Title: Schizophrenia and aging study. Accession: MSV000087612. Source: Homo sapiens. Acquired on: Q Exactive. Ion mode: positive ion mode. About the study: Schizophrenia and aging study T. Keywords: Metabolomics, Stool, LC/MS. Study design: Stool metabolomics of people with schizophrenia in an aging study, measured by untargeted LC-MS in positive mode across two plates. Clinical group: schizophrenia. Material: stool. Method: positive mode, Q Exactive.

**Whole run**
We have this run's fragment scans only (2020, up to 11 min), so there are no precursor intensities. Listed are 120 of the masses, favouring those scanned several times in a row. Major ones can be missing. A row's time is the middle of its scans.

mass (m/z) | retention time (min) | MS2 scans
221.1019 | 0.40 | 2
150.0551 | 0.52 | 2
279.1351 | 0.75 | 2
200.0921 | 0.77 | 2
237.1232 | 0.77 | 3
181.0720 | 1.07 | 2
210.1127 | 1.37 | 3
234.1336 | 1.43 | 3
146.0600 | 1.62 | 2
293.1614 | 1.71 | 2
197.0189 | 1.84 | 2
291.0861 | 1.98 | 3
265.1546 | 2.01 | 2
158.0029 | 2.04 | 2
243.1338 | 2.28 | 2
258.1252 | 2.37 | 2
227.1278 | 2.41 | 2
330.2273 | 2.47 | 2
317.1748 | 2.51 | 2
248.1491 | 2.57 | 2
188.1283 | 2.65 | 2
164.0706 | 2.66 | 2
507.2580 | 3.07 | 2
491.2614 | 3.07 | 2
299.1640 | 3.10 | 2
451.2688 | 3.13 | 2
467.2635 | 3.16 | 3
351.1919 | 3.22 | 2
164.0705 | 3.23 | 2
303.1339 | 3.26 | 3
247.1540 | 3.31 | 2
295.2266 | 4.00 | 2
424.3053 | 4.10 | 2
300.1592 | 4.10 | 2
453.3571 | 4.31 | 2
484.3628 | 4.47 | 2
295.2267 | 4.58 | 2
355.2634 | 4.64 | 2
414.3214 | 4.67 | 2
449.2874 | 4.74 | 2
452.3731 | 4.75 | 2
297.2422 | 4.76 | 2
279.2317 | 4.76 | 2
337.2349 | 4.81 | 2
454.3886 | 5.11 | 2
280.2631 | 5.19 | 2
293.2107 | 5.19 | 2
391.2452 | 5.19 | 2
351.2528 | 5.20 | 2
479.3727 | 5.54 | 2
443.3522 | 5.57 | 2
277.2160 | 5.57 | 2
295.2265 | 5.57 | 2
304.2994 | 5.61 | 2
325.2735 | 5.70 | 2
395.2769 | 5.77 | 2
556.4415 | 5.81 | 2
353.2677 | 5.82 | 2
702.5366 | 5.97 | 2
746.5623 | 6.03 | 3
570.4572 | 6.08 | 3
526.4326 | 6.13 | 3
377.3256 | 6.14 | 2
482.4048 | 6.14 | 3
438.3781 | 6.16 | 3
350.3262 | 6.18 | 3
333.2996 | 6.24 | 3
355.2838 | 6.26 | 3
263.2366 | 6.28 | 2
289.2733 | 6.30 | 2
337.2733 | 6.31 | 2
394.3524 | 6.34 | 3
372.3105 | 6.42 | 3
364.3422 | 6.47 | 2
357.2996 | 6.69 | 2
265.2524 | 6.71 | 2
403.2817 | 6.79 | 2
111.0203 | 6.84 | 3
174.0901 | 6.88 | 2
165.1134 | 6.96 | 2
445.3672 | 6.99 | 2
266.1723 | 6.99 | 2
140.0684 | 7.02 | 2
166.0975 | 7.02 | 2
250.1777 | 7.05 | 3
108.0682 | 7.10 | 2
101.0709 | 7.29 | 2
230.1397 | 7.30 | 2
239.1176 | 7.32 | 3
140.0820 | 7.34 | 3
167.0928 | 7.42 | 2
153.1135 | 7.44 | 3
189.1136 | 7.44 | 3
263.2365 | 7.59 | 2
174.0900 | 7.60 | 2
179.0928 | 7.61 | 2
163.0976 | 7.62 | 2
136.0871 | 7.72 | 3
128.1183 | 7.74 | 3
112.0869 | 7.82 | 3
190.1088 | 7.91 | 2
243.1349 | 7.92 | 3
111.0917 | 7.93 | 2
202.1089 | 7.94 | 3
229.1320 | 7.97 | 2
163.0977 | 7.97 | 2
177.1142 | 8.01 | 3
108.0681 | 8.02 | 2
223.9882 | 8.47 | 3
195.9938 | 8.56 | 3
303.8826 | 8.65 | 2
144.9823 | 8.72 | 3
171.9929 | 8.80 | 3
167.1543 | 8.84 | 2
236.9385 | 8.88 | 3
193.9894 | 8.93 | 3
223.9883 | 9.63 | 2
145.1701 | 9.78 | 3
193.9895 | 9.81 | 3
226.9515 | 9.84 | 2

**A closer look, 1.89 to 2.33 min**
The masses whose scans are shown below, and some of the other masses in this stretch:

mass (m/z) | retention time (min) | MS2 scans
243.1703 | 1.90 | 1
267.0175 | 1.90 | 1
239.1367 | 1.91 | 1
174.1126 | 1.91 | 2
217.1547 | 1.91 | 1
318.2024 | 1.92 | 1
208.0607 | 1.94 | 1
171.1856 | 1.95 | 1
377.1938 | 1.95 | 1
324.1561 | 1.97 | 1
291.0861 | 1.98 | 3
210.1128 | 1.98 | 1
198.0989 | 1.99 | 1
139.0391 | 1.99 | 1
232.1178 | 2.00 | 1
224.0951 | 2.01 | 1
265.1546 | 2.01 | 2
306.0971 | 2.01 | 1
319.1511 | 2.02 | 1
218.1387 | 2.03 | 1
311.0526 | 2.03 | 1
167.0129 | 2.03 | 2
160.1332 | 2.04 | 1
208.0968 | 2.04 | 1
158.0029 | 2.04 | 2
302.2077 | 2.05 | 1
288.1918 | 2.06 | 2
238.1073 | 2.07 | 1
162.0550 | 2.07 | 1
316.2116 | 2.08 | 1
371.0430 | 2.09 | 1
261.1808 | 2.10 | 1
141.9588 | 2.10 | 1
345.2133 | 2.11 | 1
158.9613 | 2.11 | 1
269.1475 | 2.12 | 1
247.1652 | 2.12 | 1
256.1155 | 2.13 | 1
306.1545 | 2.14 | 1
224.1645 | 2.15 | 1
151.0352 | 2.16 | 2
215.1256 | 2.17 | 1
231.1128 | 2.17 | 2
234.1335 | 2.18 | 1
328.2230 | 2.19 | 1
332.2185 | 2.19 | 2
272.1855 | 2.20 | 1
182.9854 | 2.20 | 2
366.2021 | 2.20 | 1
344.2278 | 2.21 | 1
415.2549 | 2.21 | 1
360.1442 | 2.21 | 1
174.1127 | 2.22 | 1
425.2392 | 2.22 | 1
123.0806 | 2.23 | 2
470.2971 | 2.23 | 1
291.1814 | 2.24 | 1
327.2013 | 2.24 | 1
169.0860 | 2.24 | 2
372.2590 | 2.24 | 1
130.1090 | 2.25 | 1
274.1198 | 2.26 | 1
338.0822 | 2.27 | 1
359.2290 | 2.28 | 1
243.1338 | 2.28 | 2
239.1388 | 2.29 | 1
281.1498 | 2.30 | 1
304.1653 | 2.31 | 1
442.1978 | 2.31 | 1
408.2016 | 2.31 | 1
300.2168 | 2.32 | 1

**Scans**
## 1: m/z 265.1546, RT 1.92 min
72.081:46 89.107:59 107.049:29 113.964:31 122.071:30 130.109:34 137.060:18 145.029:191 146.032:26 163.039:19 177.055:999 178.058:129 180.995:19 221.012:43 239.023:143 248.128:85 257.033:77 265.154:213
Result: Level 3: C14H20N2O3 | [M+H]+ | Feruloylputrescine or isomer | Oc1ccc(C=CC(=O)NCCCCN)cc1OC. Belongs to Cinnamic acids and derivatives.
Fragment ions:
- 72.081 C4H10N+
- 89.107 C4H13N2+
- 145.029 C9H5O2+
- 177.055 C10H9O3+
- 248.128 C14H18NO3+
- 265.154 precursor

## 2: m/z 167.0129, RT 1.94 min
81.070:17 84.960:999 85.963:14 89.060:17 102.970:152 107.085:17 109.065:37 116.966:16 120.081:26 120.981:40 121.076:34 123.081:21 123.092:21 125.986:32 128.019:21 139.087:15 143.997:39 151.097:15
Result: Likely inorganic or metal-containing ion.

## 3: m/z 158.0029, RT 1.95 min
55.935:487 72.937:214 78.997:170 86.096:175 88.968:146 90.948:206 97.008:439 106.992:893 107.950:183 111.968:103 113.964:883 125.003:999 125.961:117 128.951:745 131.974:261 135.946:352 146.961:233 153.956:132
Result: Reads as iron adduct ion (FeC5H10O2+). A better scan would help confirm this.

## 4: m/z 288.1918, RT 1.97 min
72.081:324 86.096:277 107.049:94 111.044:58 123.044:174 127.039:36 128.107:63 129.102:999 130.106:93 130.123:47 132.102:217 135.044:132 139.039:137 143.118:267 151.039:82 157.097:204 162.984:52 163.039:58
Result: C13H26N3O4+; most likely C13H25N3O4 as [M+H]+. No structure assigned. Class: Carboxylic acids and derivatives.
Fragment ions:
- 72.081 C4H10N+
- 86.096 C5H12N+
- 107.049 C7H7O+
- 111.044 C6H7O2+
- 123.044 C7H7O2+
- 128.107 C7H14NO+
- 129.102 C6H13N2O+
- 130.123 C7H16NO+
- 132.102 C6H14NO2+
- 135.044 C8H7O2+
- 139.039 C7H7O3+
- 143.118 C7H15N2O+
- 151.039 C8H7O3+
- 157.097 C7H13N2O2+
Candidates for C13H25N3O4 [M+H]+, with the chance of each:
- Gly-Val-Leu, CC(C)CC(NC(=O)C(NC(=O)CN)C(C)C)C(=O)O: 32%
- Gly-Val-Ile, CCC(C)C(NC(=O)C(NC(=O)CN)C(C)C)C(=O)O: 7%
- other: 61%

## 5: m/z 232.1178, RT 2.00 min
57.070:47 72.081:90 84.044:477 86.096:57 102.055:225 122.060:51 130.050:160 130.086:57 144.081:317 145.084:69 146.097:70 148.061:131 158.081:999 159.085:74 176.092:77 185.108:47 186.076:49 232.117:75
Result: C10H18NO5+; most likely C10H17NO5 as [M+H]+. No structure assigned. Class: Carboxylic acids and derivatives.
Fragment ions:
- 57.070 C4H9+
- 72.081 C4H10N+
- 84.044 C4H6NO+
- 86.096 C5H12N+
- 102.055 C4H8NO2+
- 122.060 C7H8NO+
- 130.050 C5H8NO3+
- 130.086 C6H12NO2+
- 148.061 C5H10NO4+
- 158.081 C7H12NO3+
- 176.092 C7H14NO4+
- 186.076 C8H12NO4+
- 232.117 precursor

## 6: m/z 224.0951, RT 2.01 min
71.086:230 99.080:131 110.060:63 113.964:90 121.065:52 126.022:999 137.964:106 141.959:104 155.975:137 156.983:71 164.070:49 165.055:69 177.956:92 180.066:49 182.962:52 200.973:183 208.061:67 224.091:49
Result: Ion formula probably C8H18NO4S+. This spectrum alone may not be enough to confirm it.
Fragment ions:
- 71.086 C5H11+
- 99.080 C6H11O+
- 110.060 C6H8NO+
- 121.065 C8H9O+
- 126.022 C2H8NO3S+

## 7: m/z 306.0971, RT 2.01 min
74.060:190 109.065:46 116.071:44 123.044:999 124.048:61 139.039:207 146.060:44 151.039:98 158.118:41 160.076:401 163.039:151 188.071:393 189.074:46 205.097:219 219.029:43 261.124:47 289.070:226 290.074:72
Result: Ion formula probably C15H16NO6+.
Fragment ions:
- 74.060 C3H8NO+
- 109.065 C7H9O+
- 116.071 C5H10NO2+
- 123.044 C7H7O2+
- 139.039 C7H7O3+
- 146.060 C9H8NO+
- 151.039 C8H7O3+
- 160.076 C10H10NO+
- 163.039 C9H7O3+
- 188.071 C11H10NO2+
- 219.029 C11H7O5+
- 289.070 C15H13O6+

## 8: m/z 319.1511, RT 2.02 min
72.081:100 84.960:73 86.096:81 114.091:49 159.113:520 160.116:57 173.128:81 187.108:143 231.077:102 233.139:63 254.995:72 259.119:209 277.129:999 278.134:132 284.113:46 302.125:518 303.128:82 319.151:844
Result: Ion formula probably C14H19N6O3+.
Fragment ions:
- 72.081 C4H10N+
- 86.096 C5H12N+
- 114.091 C6H12NO+
- 159.113 C7H15N2O2+
- 187.108 C8H15N2O3+
- 231.077 C12H11N2O3+
- 233.139 C12H17N4O+
- 259.119 C13H15N4O2+
- 277.129 C13H17N4O3+
- 302.125 C14H16N5O3+
- 319.151 precursor

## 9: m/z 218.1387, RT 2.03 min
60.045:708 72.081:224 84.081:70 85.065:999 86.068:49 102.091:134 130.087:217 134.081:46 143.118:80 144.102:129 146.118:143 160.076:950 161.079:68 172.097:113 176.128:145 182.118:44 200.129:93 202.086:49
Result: The ion is C10H20NO4+.
Fragment ions:
- 60.045 C2H6NO+
- 72.081 C4H10N+
- 84.081 C5H10N+
- 85.065 C5H9O+
- 102.091 C5H12NO+
- 130.087 C6H12NO2+
- 134.081 C5H12NO3+
- 144.102 C7H14NO2+
- 146.118 C7H16NO2+
- 172.097 C8H14NO3+
- 176.128 C8H18NO3+
- 182.118 C10H16NO2+
- 200.129 C10H18NO3+

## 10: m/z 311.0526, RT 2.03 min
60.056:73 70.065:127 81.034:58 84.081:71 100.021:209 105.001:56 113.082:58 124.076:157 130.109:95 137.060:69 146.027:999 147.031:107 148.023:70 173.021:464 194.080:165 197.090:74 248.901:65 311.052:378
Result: Fragments with one fitting formula: 137.060 C8H9O2+, 124.076 C7H10NO+, 113.082 C4H9N4+, 84.081 C5H10N+, 81.034 C5H5O+, 70.065 C4H8N+.

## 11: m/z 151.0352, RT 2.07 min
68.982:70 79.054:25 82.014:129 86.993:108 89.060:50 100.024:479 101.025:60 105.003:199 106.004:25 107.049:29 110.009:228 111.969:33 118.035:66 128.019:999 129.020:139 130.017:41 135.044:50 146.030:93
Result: Reads as magnesium adduct ion (MgC5H7N2O2+).

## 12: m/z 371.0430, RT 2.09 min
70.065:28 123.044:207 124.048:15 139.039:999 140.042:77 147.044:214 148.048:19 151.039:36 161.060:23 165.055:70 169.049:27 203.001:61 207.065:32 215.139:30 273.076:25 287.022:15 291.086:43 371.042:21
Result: C15H15O9S+; most likely C15H14O9S as [M+H]+. No structure assigned. Class: Flavonoids.
Fragment ions:
- 123.044 C7H7O2+
- 139.039 C7H7O3+
- 147.044 C9H7O2+
- 165.055 C9H9O3+
- 203.001 C7H7O5S+
- 291.086 C15H15O6+
- 371.042 precursor
Candidates for C15H14O9S [M+H]+, with the chance of each:
- Catechin 3'-sulfate, O=S(=O)(O)Oc1cc(C2Oc3cc(O)cc(O)c3CC2O)ccc1O: 6%
- Catechin 4'-sulfate, O=S(=O)(O)Oc1ccc(C2Oc3cc(O)cc(O)c3CC2O)cc1O: 4%
- other: 90%

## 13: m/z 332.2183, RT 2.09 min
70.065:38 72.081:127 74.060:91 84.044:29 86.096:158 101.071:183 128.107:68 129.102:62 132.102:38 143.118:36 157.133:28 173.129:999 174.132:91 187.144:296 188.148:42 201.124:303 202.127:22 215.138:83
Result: C15H30N3O5+; most likely C15H29N3O5 as [M+H]+. No structure assigned.
Fragment ions:
- 72.081 C4H10N+
- 74.060 C3H8NO+
- 86.096 C5H12N+
- 101.071 C4H9N2O+
- 128.107 C7H14NO+
- 129.102 C6H13N2O+
- 173.129 C8H17N2O2+
- 187.144 C9H19N2O2+
- 201.124 C9H17N2O3+
- 215.138 C10H19N2O3+
Candidates for C15H29N3O5 [M+H]+, with the chance of each:
- Thr-Val-Leu, CC(C)CC(NC(=O)C(NC(=O)C(N)C(C)O)C(C)C)C(=O)O: 20%
- Thr-Val-Ile, CCC(C)C(NC(=O)C(NC(=O)C(N)C(C)O)C(C)C)C(=O)O: 14%
- other: 66%

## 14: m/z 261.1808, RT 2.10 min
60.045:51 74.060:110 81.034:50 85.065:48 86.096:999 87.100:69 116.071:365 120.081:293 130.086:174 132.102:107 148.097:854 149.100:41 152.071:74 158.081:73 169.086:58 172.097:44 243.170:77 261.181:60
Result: C12H25N2O4+; most likely C12H24N2O4 as [M+H]+. No structure assigned. Class: Carboxylic acids and derivatives.
Fragment ions:
- 60.045 C2H6NO+
- 74.060 C3H8NO+
- 81.034 C5H5O+
- 85.065 C5H9O+
- 86.096 C5H12N+
- 116.071 C5H10NO2+
- 120.081 C8H10N+
- 130.086 C6H12NO2+
- 132.102 C6H14NO2+
- 148.097 C6H14NO3+
- 158.081 C7H12NO3+
- 169.086 C9H13O3+
- 172.097 C8H14NO3+
- 243.170 C12H23N2O3+
- 261.181 precursor
Candidates for C12H24N2O4 [M+H]+, with the chance of each:
- CCC(C)C(N)C(=O)NC(C(=O)O)C(O)C(C)C (in silico): 11%
- other: 89%

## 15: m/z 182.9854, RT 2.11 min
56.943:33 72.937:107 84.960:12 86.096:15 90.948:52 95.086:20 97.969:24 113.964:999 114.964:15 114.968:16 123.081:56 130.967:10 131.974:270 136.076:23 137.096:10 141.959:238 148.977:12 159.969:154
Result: Likely inorganic or metal-containing ion.

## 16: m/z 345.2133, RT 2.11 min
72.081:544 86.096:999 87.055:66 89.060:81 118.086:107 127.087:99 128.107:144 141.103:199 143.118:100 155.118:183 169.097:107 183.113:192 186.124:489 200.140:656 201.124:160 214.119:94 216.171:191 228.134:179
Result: C15H29N4O5+; most likely C15H28N4O5 as [M+H]+. No structure assigned.
Fragment ions:
- 72.081 C4H10N+
- 86.096 C5H12N+
- 87.055 C3H7N2O+
- 89.060 C4H9O2+
- 118.086 C5H12NO2+
- 127.087 C6H11N2O+
- 128.107 C7H14NO+
- 141.103 C7H13N2O+
- 143.118 C7H15N2O+
- 155.118 C8H15N2O+
- 169.097 C8H13N2O2+
- 183.113 C9H15N2O2+
- 186.124 C8H16N3O2+
- 200.140 C9H18N3O2+
- 201.124 C9H17N2O3+
- 214.119 C9H16N3O3+
- 216.171 C10H22N3O2+
- 228.134 C10H18N3O3+

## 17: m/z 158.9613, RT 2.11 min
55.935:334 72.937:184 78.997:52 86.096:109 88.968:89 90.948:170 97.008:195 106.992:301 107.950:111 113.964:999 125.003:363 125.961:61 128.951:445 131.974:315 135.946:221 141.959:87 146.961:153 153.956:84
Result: Likely salt cluster ion.

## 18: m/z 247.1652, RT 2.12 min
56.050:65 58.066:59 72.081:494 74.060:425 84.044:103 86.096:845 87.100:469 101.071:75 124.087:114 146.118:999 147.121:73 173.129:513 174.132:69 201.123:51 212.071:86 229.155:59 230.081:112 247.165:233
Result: C11H23N2O4+; most likely C11H22N2O4 as [M+H]+. No structure assigned. Class: Carboxylic acids and derivatives.
Fragment ions:
- 56.050 C3H6N+
- 58.066 C3H8N+
- 72.081 C4H10N+
- 74.060 C3H8NO+
- 84.044 C4H6NO+
- 86.096 C5H12N+
- 101.071 C4H9N2O+
- 146.118 C7H16NO2+
- 173.129 C8H17N2O2+
- 201.123 C9H17N2O3+
- 229.155 C11H21N2O3+
- 247.165 precursor

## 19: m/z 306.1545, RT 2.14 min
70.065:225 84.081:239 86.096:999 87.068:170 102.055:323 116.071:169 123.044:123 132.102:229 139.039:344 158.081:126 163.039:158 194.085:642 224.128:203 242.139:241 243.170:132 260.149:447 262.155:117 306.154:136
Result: C13H24NO7+; most likely C13H23NO7 as [M+H]+. No structure assigned.
Fragment ions:
- 70.065 C4H8N+
- 84.081 C5H10N+
- 86.096 C5H12N+
- 102.055 C4H8NO2+
- 116.071 C5H10NO2+
- 123.044 C7H7O2+
- 132.102 C6H14NO2+
- 139.039 C7H7O3+
- 158.081 C7H12NO3+
- 163.039 C9H7O3+
- 224.128 C12H18NO3+
- 242.139 C12H20NO4+
- 260.149 C12H22NO5+
- 306.154 precursor
Candidates for C13H23NO7 [M+H]+, with the chance of each:
- CCC(C)C(NC(=O)C1(O)CC(O)C(O)C(O)C1)C(=O)O: 45%
- CC(C)CC(NC(=O)C1(O)CC(O)C(O)C(O)C1)C(=O)O (in silico): 9%
- other: 46%

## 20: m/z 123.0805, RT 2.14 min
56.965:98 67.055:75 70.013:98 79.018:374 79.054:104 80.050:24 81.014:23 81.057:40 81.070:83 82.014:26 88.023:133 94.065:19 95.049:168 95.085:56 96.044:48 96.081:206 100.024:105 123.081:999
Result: C8H11O+; most likely C8H10O as [M+H]+. No structure assigned.
Fragment ions:
- 67.055 C5H7+
- 79.018 C5H3O+
- 79.054 C6H7+
- 81.070 C6H9+
- 95.049 C6H7O+
- 95.085 C7H11+
- 123.081 precursor

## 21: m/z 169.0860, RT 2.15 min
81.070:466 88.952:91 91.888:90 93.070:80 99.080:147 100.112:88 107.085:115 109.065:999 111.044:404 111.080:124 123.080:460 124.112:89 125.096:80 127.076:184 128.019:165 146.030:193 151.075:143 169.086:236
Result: The ion is C9H13O3+.
Fragment ions:
- 81.070 C6H9+
- 93.070 C7H9+
- 99.080 C6H11O+
- 107.085 C8H11+
- 109.065 C7H9O+
- 111.044 C6H7O2+
- 111.080 C7H11O+
- 123.080 C8H11O+
- 125.096 C8H13O+
- 127.076 C7H11O2+
- 151.075 C9H11O2+
- 169.086 precursor

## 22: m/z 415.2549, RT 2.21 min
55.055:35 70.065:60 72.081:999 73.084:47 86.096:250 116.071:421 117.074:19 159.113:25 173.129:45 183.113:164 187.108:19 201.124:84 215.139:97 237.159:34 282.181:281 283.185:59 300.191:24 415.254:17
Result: C19H35N4O6+; most likely C19H34N4O6 as [M+H]+. No structure assigned. Class: Polypeptides.
Fragment ions:
- 70.065 C4H8N+
- 72.081 C4H10N+
- 86.096 C5H12N+
- 116.071 C5H10NO2+
- 173.129 C8H17N2O2+
- 183.113 C9H15N2O2+
- 201.124 C9H17N2O3+
- 215.139 C10H19N2O3+
- 282.181 C14H24N3O3+
- 415.254 precursor
Candidates for C19H34N4O6 [M+H]+, with the chance of each:
- CCC(C)C(N)C(=O)NC(CO)C(=O)NC(C(=O)N1CCCC1C(=O)O)C(C)C (in silico): 16%
- other: 84%

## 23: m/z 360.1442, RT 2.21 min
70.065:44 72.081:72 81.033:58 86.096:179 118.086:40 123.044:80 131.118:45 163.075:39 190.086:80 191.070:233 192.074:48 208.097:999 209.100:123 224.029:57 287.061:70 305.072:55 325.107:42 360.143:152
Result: C19H22NO6+; most likely C19H21NO6 as [M+H]+. No structure assigned.
Fragment ions:
- 70.065 C4H8N+
- 72.081 C4H10N+
- 81.033 C5H5O+
- 86.096 C5H12N+
- 123.044 C7H7O2+
- 190.086 C11H12NO2+
- 191.070 C11H11O3+
- 208.097 C11H14NO3+
- 325.107 C19H17O5+
- 360.143 precursor
Candidates for C19H21NO6 [M+H]+, with the chance of each:
- Oc1ccc(C2Oc3cc(O)c(C4CCCN4)c(O)c3CC2O)cc1O (in silico): 12%
- Oc1ccc(C2Oc3c(c(O)cc(O)c3C3CCCN3)CC2O)cc1O (in silico): 3%
- other: 85%

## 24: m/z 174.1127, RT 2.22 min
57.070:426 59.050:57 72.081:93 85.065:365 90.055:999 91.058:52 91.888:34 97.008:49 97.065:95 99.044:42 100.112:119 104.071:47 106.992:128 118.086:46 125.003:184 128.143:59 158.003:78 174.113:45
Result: C8H16NO3+; most likely C8H15NO3 as [M+H]+. No structure assigned. Class: Carboxylic acids and derivatives.
Fragment ions:
- 57.070 C4H9+
- 59.050 C3H7O+
- 72.081 C4H10N+
- 85.065 C5H9O+
- 90.055 C3H8NO2+
- 97.065 C6H9O+
- 99.044 C5H7O2+
- 100.112 C6H14N+
- 104.071 C4H10NO2+
- 118.086 C5H12NO2+
- 174.113 precursor
Candidates for C8H15NO3 [M+H]+, with the chance of each:
- isovalerylalanine, CC(C)CC(=O)NC(C)C(=O)O: 12%
- 2-(pentanoylamino)propanoic acid, CCCCC(=O)NC(C)C(=O)O (in silico): 3%
- other: 85%

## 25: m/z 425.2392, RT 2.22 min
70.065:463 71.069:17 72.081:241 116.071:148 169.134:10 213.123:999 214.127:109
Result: The ion is C20H33N4O6+.
Fragment ions:
- 70.065 C4H8N+
- 72.081 C4H10N+
- 116.071 C5H10NO2+
- 213.123 C10H17N2O3+

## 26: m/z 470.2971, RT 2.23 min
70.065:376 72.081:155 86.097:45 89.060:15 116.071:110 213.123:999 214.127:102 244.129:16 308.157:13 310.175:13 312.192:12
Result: Fragments with one fitting formula: 116.071 C5H10NO2+, 72.081 C4H10N+, 70.065 C4H8N+. Often a marker: 70.065 (proline immonium); isomers are possible.

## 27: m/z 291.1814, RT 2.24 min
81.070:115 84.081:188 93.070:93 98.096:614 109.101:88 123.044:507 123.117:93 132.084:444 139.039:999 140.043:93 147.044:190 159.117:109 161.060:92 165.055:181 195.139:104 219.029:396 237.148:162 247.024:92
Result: Fragments with one fitting formula: 123.117 C9H15+, 109.101 C8H13+, 98.096 C6H12N+, 93.070 C7H9+, 84.081 C5H10N+, 81.070 C6H9+. Often a marker: 84.081 (lysine or pipecolate immonium); isomers are possible.

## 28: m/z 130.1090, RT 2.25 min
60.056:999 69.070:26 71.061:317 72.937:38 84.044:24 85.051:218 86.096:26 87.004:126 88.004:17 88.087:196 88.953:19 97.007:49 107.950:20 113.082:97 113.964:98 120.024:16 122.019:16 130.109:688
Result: C4H12N5+; most likely C4H11N5 as [M+H]+. No structure assigned. Class: Organonitrogen compounds.
Fragment ions:
- 71.061 C3H7N2+
- 88.087 C3H10N3+
- 113.082 C4H9N4+
- 130.109 precursor

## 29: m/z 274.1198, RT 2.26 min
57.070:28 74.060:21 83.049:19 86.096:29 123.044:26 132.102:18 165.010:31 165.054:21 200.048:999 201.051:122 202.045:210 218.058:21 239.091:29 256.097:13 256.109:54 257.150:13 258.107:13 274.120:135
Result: Ion formula probably C13H21ClNO3+.
Fragment ions:
- 200.048 C9H11ClNO2+
- 256.109 C13H19ClNO2+
- 274.120 precursor
Candidates for C13H20ClNO3 [M+H]+, with the chance of each:
- CC(C)(C)NCC(O)c1cc(Cl)c(O)c(CO)c1: 9%
- CC(C)(C)NCC(O)c1ccc(O)c(CO)c1Cl: 3%
- other: 88%

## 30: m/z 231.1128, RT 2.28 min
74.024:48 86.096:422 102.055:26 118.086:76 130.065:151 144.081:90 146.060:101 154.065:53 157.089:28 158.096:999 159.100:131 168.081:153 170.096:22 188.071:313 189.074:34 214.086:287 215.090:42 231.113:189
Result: Level 2: Tetrahydroharman-3-carboxylic acid | C13H14N2O2 | [M+H]+ | c12[nH]c3ccccc3c1CC(C(=O)O)NC2C.
Fragment ions:
- 74.024 C2H4NO2+
- 102.055 C4H8NO2+
- 130.065 C9H8N+ indolylmethyl (quinolinium)
- 144.081 C10H10N+
- 146.060 C9H8NO+
- 154.065 C11H8N+
- 158.096 C11H12N+
- 168.081 C12H10N+
- 170.096 C12H12N+
- 188.071 C11H10NO2+
- 214.086 C13H12NO2+
- 231.113 precursor

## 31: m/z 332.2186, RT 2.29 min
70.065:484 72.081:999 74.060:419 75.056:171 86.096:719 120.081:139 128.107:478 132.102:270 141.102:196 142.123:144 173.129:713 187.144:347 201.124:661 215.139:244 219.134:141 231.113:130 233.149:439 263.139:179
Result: C15H30N3O5+; most likely C15H29N3O5 as [M+H]+. No structure assigned.
Fragment ions:
- 70.065 C4H8N+
- 72.081 C4H10N+
- 74.060 C3H8NO+
- 75.056 C2H7N2O+
- 86.096 C5H12N+
- 120.081 C8H10N+
- 128.107 C7H14NO+
- 132.102 C6H14NO2+
- 141.102 C7H13N2O+
- 142.123 C8H16NO+
- 173.129 C8H17N2O2+
- 187.144 C9H19N2O2+
- 201.124 C9H17N2O3+
- 215.139 C10H19N2O3+
- 219.134 C9H19N2O4+
- 233.149 C10H21N2O4+
Candidates for C15H29N3O5 [M+H]+, with the chance of each:
- Leu-Thr-Val, CC(C)CC(N)C(=O)NC(C(=O)NC(C(=O)O)C(C)C)C(C)O: 7%
- Val-Thr-Leu, CC(C)CC(NC(=O)C(NC(=O)C(N)C(C)C)C(C)O)C(=O)O: 7%
- other: 86%

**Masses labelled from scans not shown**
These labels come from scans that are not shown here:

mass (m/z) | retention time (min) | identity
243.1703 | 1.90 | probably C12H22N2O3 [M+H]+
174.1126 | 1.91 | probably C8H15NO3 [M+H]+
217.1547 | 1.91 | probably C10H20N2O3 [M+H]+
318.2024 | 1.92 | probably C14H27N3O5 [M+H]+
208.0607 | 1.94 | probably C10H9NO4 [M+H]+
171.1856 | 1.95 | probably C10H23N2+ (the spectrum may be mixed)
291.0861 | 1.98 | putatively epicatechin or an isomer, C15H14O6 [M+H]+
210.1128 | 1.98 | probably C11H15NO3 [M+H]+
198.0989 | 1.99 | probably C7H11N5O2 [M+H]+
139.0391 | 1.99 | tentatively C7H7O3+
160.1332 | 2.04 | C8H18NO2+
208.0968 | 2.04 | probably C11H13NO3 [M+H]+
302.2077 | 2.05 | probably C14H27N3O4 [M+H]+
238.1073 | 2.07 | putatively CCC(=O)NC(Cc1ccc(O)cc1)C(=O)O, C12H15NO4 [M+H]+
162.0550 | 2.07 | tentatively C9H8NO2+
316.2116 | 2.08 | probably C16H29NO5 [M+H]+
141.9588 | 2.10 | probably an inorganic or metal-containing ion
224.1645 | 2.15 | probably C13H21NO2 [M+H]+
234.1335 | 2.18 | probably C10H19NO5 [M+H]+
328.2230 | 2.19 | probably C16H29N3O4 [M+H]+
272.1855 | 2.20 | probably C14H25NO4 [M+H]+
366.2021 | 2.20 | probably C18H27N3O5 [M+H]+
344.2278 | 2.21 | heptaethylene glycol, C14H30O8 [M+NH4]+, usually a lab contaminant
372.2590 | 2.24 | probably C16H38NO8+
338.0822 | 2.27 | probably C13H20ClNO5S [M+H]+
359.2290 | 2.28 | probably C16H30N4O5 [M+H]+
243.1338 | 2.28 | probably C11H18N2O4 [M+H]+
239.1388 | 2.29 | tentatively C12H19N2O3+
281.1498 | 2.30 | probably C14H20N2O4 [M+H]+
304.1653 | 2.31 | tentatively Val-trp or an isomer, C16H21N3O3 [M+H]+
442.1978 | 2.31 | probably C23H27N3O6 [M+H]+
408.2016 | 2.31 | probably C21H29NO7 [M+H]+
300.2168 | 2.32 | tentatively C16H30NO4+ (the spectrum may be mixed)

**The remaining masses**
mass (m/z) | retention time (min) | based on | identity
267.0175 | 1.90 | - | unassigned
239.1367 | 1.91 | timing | probably [M+Na]+ of the molecule that gives 217.1547 (C10H20N2O3)
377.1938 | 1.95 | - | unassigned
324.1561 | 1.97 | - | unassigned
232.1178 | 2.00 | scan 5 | probably C10H17NO5 [M+H]+
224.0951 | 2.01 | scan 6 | tentatively C8H18NO4S+
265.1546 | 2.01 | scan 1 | tentatively Feruloylputrescine or an isomer, C14H20N2O3 [M+H]+
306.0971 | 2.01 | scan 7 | tentatively C15H16NO6+
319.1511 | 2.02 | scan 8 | tentatively C14H19N6O3+
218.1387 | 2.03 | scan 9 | C10H20NO4+
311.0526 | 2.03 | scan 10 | unassigned
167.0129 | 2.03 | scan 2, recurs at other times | probably an inorganic or metal-containing ion (perhaps background, or a peak's tail)
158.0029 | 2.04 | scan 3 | probably an iron adduct ion
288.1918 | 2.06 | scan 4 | probably C13H25N3O4 [M+H]+
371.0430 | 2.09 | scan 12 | probably C15H14O9S [M+H]+
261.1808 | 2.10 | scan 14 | probably C12H24N2O4 [M+H]+
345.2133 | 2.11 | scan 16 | probably C15H28N4O5 [M+H]+
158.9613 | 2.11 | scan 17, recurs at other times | probably a salt cluster ion (perhaps background, or a peak's tail)
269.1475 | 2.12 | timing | probably [M+Na]+ of the molecule that gives 247.1652 (C11H22N2O4)
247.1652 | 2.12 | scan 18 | probably C11H22N2O4 [M+H]+
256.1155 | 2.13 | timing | probably [M+Na]+ of the molecule that gives 234.1335 (C10H19NO5)
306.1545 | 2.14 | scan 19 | probably C13H23NO7 [M+H]+
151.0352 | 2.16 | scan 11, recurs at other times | probably a magnesium adduct ion (perhaps background, or a peak's tail)
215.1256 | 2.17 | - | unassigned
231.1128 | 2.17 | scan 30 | putatively Tetrahydroharman-3-carboxylic acid, C13H14N2O2 [M+H]+
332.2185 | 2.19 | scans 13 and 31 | probably C15H29N3O5 [M+H]+
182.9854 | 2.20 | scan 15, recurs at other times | probably an inorganic or metal-containing ion (perhaps background, or a peak's tail)
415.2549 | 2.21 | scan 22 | probably C19H34N4O6 [M+H]+
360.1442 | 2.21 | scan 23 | probably C19H21NO6 [M+H]+
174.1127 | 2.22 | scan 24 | probably C8H15NO3 [M+H]+
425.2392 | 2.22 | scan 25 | C20H33N4O6+
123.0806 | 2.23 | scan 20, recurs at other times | probably C8H10O [M+H]+ (perhaps background, or a peak's tail)
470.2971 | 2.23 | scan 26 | unassigned
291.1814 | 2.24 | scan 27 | unassigned
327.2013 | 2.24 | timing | probably [M+H]+ of the molecule that gives 344.2278 (heptaethylene glycol), usually a lab contaminant
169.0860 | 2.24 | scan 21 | C9H13O3+
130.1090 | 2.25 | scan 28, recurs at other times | probably C4H11N5 [M+H]+ (perhaps background, or a peak's tail)
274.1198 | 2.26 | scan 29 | tentatively C13H21ClNO3+

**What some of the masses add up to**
- At 1.91 min, 2 masses probably come from one molecule, C10H20N2O3: 217.1547 [M+H]+ and 239.1367 [M+Na]+.
- At 2.12 min, 2 masses probably come from one molecule, C11H22N2O4: 247.1652 [M+H]+ and 269.1475 [M+Na]+.
- At 2.18 min, 2 masses probably come from one molecule, C10H19NO5: 234.1335 [M+H]+ and 256.1155 [M+Na]+.
- At 2.21 min, 2 masses probably come from one molecule, heptaethylene glycol (C14H30O8), usually a lab contaminant: 344.2278 [M+NH4]+ and 327.2013 [M+H]+.